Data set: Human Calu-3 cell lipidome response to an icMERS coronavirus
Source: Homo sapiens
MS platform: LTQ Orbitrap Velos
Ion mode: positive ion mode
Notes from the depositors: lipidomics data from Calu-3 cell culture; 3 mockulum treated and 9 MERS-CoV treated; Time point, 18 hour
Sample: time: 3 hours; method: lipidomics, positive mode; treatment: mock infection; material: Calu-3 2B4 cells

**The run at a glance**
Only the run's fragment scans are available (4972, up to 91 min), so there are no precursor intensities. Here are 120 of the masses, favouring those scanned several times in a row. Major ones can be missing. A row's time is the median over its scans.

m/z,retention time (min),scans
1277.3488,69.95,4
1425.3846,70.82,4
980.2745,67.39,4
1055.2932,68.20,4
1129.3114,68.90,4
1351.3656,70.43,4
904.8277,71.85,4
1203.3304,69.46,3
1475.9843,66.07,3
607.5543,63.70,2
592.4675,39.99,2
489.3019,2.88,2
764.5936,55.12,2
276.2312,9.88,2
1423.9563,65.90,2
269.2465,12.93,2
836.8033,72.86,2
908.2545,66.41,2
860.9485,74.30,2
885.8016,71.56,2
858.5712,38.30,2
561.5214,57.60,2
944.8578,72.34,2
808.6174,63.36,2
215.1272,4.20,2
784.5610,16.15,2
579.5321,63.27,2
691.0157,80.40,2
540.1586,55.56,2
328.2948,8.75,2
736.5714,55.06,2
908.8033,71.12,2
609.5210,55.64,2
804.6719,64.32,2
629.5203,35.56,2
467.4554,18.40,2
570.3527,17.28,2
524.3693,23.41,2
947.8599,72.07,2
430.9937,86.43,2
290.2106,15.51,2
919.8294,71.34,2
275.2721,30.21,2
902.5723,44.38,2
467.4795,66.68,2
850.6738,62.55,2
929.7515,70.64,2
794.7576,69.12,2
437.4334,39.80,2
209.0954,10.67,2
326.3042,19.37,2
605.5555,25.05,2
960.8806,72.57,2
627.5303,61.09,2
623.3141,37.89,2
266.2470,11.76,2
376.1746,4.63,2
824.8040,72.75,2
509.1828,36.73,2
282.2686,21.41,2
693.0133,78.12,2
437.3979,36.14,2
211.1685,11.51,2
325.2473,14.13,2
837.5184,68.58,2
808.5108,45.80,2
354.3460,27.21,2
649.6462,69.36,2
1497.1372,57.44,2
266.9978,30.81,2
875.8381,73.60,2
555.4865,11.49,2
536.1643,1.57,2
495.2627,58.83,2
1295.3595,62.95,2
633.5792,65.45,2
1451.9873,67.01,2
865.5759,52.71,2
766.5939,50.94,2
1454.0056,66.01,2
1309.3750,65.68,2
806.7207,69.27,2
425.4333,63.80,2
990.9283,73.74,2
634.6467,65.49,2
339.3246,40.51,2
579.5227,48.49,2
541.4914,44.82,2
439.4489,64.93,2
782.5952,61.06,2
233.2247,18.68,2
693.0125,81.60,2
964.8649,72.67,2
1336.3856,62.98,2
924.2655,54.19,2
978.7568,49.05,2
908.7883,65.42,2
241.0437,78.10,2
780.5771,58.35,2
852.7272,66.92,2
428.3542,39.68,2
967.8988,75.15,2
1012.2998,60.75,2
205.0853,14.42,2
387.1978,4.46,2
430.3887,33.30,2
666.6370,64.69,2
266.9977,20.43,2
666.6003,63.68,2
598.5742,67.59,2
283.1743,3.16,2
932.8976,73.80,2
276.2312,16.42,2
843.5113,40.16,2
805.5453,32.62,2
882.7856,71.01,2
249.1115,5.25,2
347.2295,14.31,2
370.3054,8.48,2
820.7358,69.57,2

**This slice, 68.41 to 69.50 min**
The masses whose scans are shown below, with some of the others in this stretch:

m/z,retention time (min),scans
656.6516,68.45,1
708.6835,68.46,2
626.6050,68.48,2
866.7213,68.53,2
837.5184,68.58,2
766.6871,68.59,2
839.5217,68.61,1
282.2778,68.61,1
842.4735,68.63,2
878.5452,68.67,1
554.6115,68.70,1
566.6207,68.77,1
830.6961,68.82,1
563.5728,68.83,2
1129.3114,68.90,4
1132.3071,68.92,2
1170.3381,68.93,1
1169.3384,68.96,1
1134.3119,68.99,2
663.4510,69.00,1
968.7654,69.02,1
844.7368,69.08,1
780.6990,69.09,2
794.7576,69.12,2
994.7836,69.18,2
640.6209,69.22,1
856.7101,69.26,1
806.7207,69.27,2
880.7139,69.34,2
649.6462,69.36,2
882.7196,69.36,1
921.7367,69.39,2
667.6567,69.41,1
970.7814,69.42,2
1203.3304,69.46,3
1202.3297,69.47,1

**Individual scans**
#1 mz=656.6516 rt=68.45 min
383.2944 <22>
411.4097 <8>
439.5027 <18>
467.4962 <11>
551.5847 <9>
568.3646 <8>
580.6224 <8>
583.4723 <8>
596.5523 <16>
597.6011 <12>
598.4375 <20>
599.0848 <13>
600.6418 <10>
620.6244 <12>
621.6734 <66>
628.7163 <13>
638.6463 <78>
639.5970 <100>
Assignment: Best ion formula, uncertain: C41H86NO4+.

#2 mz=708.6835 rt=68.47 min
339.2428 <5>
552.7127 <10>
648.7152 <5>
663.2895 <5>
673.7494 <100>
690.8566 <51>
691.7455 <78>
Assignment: Best ion formula, uncertain: C45H90NO4+. A better scan would help confirm this. Much of the strong signal is not assigned to this ion.

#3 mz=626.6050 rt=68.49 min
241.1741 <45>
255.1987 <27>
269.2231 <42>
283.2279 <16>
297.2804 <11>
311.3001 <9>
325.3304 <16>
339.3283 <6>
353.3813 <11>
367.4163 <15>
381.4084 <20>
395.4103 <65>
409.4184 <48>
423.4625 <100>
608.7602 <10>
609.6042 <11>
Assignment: Best ion formula, uncertain: C39H80NO4+.

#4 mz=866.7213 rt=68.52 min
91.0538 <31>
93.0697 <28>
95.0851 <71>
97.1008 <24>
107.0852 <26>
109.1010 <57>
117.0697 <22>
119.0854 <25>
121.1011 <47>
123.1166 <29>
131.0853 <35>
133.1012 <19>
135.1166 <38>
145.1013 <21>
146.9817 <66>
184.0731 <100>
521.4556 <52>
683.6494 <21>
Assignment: C55H92O6, seen as [M+NH4]+: TG 52:7. Sum composition; the individual chains are not resolved.
Peak assignments:
683.6494 = C50H83+
521.4556 = C33H61O4+
145.1013 = C11H13+
135.1166 = C10H15+
133.1012 = C10H13+
131.0853 = C10H11+
123.1166 = C9H15+
121.1011 = C9H13+
119.0854 = C9H11+
117.0697 = C9H9+
109.1010 = C8H13+
107.0852 = C8H11+
97.1008 = C7H13+
95.0851 = C7H11+
93.0697 = C7H9+
91.0538 = C7H7+

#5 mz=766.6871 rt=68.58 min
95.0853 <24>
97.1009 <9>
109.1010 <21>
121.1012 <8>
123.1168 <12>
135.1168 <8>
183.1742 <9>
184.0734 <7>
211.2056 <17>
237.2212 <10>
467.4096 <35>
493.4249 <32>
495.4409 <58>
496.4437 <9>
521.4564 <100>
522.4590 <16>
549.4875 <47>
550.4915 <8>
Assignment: Level 3: TG 44:1 | C47H88O6 | [M+NH4]+.
Peak assignments:
549.4875 = C35H65O4+
521.4564 = C33H61O4+
495.4409 = C31H59O4+
493.4249 = C31H57O4+
467.4096 = C29H55O4+
237.2212 = C16H29O+
211.2056 = C14H27O+
183.1742 = C12H23O+
135.1168 = C10H15+
123.1168 = C9H15+
121.1012 = C9H13+
109.1010 = C8H13+
97.1009 = C7H13+
95.0853 = C7H11+

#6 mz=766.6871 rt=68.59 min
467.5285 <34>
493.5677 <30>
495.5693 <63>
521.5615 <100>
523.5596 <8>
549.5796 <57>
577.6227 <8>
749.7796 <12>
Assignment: Ion formula C47H92NO6+; adduct and structure open. A better scan would help confirm this.

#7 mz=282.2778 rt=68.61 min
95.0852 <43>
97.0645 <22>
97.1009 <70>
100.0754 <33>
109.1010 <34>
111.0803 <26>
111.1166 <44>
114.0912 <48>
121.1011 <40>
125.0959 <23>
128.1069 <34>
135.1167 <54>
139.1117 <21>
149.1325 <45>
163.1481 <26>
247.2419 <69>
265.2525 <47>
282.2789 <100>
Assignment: Lipid FA 18:1 amide (C18H35NO, [M+H]+), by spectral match.
Peak assignments:
282.2789 = precursor
265.2525 = C18H33O+ loss of NH3
247.2419 = C18H31+ loss of H2O + NH3
149.1325 = C11H17+
139.1117 = C9H15O+
135.1167 = C10H15+
128.1069 = C7H14NO+
125.0959 = C8H13O+
121.1011 = C9H13+
114.0912 = C6H12NO+
111.1166 = C8H15+
111.0803 = C7H11O+
109.1010 = C8H13+
100.0754 = C5H10NO+
97.1009 = C7H13+
97.0645 = C6H9O+
95.0852 = C7H11+

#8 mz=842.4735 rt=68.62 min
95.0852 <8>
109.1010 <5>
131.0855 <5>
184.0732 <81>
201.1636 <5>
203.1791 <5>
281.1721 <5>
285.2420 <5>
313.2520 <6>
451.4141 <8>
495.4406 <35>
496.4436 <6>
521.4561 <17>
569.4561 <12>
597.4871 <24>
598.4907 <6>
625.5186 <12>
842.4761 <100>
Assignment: Fragments with one fitting formula: 131.0855 C10H11+, 109.1010 C8H13+, 95.0852 C7H11+.

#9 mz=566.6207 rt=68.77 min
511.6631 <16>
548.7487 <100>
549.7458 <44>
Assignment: Best ion formula, uncertain: C38H80NO+. A better scan would help confirm this.

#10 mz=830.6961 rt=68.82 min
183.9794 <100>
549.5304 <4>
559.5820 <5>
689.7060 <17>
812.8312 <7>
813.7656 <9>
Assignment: Best ion formula, uncertain: C48H97NO7P+.

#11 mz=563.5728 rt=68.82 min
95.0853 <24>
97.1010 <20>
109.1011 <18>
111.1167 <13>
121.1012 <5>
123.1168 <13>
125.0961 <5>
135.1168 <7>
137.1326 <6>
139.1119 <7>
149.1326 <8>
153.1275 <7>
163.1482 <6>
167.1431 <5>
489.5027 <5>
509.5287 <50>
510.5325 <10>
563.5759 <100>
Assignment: Best ion formula, uncertain: C38H75O2+. A better scan would help confirm this.
Peak assignments:
563.5759 = precursor
509.5287 = C34H69O2+ loss of C4H6
489.5027 = C34H65O+ loss of C4H10O
167.1431 = C11H19O+
163.1482 = C12H19+
153.1275 = C10H17O+
149.1326 = C11H17+
139.1119 = C9H15O+
137.1326 = C10H17+
135.1168 = C10H15+
125.0961 = C8H13O+
123.1168 = C9H15+
121.1012 = C9H13+
111.1167 = C8H15+
109.1011 = C8H13+
97.1010 = C7H13+
95.0853 = C7H11+

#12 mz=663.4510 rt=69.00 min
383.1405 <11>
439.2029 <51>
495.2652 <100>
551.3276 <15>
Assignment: [M+H]+ of C42H63O4P; probably Tris(2,4-di-tert-butylphenyl)phosphate, CC(C)(C)c1ccc(OP(=O)(Oc2ccc(C(C)(C)C)cc2C(C)(C)C)Oc2ccc(C(C)(C)C)cc2C(C)(C)C)c(C(C)(C)C)c1 or a near isomer.
Chance of each structure for C42H63O4P [M+H]+:
Tris(2,4-di-tert-butylphenyl)phosphate, CC(C)(C)c1ccc(OP(=O)(Oc2ccc(C(C)(C)C)cc2C(C)(C)C)Oc2ccc(C(C)(C)C)cc2C(C)(C)C)c(C(C)(C)C)c1, p=0.43
tris(3,5-ditert-butylphenyl) phosphate, CC(C)(C)c1cc(OP(=O)(Oc2cc(C(C)(C)C)cc(C(C)(C)C)c2)Oc2cc(C(C)(C)C)cc(C(C)(C)C)c2)cc(C(C)(C)C)c1, p=0.03
not listed, p=0.54
Peak assignments:
551.3276 = C34H48O4P+
495.2652 = C30H40O4P+
439.2029 = C26H32O4P+
383.1405 = C22H24O4P+

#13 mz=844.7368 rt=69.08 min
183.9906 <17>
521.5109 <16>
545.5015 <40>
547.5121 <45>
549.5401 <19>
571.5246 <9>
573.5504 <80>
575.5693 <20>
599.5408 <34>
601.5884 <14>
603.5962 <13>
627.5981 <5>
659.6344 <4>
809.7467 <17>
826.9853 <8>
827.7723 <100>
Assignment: Best ion formula, uncertain: C53H98NO6+.

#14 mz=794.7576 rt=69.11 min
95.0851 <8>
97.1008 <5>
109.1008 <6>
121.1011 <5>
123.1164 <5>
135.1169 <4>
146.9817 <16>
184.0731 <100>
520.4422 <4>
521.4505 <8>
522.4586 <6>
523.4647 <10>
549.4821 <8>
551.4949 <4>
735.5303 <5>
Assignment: Fragments with one fitting formula: 121.1011 C9H13+, 109.1008 C8H13+, 95.0851 C7H11+.

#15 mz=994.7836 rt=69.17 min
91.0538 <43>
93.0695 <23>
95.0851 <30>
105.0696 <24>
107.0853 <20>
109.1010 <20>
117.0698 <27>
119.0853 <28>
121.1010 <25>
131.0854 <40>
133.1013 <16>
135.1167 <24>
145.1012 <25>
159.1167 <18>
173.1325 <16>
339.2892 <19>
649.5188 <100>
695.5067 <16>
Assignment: Level 3: TG 62:13 | C65H100O6 | [M+NH4]+.
Peak assignments:
649.5188 = C43H69O4+
339.2892 = C21H39O3+
173.1325 = C13H17+
159.1167 = C12H15+
145.1012 = C11H13+
135.1167 = C10H15+
133.1013 = C10H13+
131.0854 = C10H11+
121.1010 = C9H13+
119.0853 = C9H11+
117.0698 = C9H9+
109.1010 = C8H13+
107.0853 = C8H11+
105.0696 = C8H9+
95.0851 = C7H11+
93.0695 = C7H9+
91.0538 = C7H7+

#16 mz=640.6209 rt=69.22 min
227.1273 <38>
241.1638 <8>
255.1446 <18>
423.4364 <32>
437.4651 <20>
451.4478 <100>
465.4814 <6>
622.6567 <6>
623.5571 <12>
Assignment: Best ion formula, uncertain: C40H82NO4+. A better scan would help confirm this.

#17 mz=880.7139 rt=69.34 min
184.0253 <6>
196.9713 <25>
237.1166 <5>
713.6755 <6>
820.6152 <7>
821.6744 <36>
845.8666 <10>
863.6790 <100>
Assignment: Best ion formula, uncertain: C52H99NO7P+. A better scan would help confirm this.

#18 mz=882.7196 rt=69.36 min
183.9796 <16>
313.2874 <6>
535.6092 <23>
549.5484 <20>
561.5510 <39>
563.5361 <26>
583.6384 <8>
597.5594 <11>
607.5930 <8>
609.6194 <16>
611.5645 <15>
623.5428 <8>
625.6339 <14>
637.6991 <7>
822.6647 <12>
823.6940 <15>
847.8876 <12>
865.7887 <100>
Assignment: Best ion formula, uncertain: C52H99NO7P+. What was isolated is the M+2 isotope of that ion.

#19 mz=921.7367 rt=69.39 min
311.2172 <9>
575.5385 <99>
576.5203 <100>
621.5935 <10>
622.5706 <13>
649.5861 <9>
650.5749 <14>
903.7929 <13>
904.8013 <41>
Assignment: Best ion formula, uncertain: C54H102N2O7P+. This ion alone may not settle the call.

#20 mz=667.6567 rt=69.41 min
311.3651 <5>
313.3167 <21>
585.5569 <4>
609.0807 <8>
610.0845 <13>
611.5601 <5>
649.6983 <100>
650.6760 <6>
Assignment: Best ion formula, uncertain: C43H87O4+. A better scan would help confirm this. Much of the strong signal is not assigned to this ion.

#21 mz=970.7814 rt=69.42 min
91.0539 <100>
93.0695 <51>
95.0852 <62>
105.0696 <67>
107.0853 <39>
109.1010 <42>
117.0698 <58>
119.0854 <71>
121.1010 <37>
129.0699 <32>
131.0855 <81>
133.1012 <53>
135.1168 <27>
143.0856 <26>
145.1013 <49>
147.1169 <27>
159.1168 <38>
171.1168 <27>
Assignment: Best ion formula, uncertain: C63H104NO6+.
Peak assignments:
171.1168 = C13H15+
159.1168 = C12H15+
147.1169 = C11H15+
145.1013 = C11H13+
143.0856 = C11H11+
135.1168 = C10H15+
133.1012 = C10H13+
131.0855 = C10H11+
129.0699 = C10H9+
121.1010 = C9H13+
119.0854 = C9H11+
117.0698 = C9H9+
109.1010 = C8H13+
107.0853 = C8H11+
105.0696 = C8H9+
95.0852 = C7H11+
93.0695 = C7H9+
91.0539 = C7H7+

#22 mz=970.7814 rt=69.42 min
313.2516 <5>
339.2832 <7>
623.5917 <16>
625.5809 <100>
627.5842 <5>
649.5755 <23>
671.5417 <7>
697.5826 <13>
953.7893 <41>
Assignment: Ion formula C63H104NO6+; adduct and structure open.
Peak assignments:
671.5417 = C46H71O3+
649.5755 = C41H77O5+
625.5809 = C42H75NO2+•
313.2516 = C22H33O+

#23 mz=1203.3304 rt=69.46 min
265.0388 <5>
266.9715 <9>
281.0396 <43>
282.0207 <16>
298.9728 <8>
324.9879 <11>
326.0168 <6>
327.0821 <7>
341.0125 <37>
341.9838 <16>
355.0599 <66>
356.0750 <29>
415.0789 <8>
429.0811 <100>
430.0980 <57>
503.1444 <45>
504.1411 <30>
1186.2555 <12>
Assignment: Reads as siloxane background ion. A better scan would help confirm this.

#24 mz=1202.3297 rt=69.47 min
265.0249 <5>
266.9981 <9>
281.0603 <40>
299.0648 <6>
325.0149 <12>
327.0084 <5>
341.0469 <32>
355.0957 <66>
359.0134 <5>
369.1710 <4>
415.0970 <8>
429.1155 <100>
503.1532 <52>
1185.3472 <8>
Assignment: Reads as siloxane background ion. A better scan would help confirm this.

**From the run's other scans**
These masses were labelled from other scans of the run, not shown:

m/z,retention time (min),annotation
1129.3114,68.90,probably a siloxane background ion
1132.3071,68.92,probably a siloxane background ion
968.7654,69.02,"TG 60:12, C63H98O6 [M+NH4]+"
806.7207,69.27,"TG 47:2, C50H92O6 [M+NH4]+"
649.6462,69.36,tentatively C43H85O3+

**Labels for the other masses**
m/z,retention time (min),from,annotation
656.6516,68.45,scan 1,tentatively C41H86NO4+
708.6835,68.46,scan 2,tentatively C45H90NO4+ (the spectrum may be mixed)
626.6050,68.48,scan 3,tentatively C39H80NO4+
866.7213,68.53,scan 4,"putatively TG 52:7, C55H92O6 [M+NH4]+"
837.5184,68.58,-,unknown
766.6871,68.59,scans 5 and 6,"TG 44:1, C47H88O6 [M+NH4]+"
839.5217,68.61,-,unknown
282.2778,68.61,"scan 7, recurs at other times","putatively FA 18:1 amide, C18H35NO [M+H]+, usually a lab contaminant (perhaps background, or a peak's tail)"
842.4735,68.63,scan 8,unknown
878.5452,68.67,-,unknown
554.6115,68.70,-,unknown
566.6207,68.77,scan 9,tentatively C38H80NO+
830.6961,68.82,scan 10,tentatively C48H97NO7P+
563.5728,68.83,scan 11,tentatively C38H75O2+
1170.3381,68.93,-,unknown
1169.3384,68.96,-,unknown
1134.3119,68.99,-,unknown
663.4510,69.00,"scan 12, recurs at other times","likely Tris(2,4-di-tert-butylphenyl)phosphate or an isomer, C42H63O4P [M+H]+, usually a lab contaminant (perhaps background, or a peak's tail)"
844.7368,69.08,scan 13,tentatively C53H98NO6+
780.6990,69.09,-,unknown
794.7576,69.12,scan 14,unknown
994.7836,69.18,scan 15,"TG 62:13, C65H100O6 [M+NH4]+"
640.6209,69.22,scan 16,tentatively C40H82NO4+
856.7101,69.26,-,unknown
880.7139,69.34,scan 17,tentatively C52H99NO7P+
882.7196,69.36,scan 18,perhaps an isotope peak of C52H99NO7P+
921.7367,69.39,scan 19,tentatively C54H102N2O7P+
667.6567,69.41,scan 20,tentatively C43H87O4+ (the spectrum may be mixed)
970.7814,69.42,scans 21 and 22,tentatively C63H104NO6+
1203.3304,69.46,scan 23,probably a siloxane background ion
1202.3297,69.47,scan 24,probably a siloxane background ion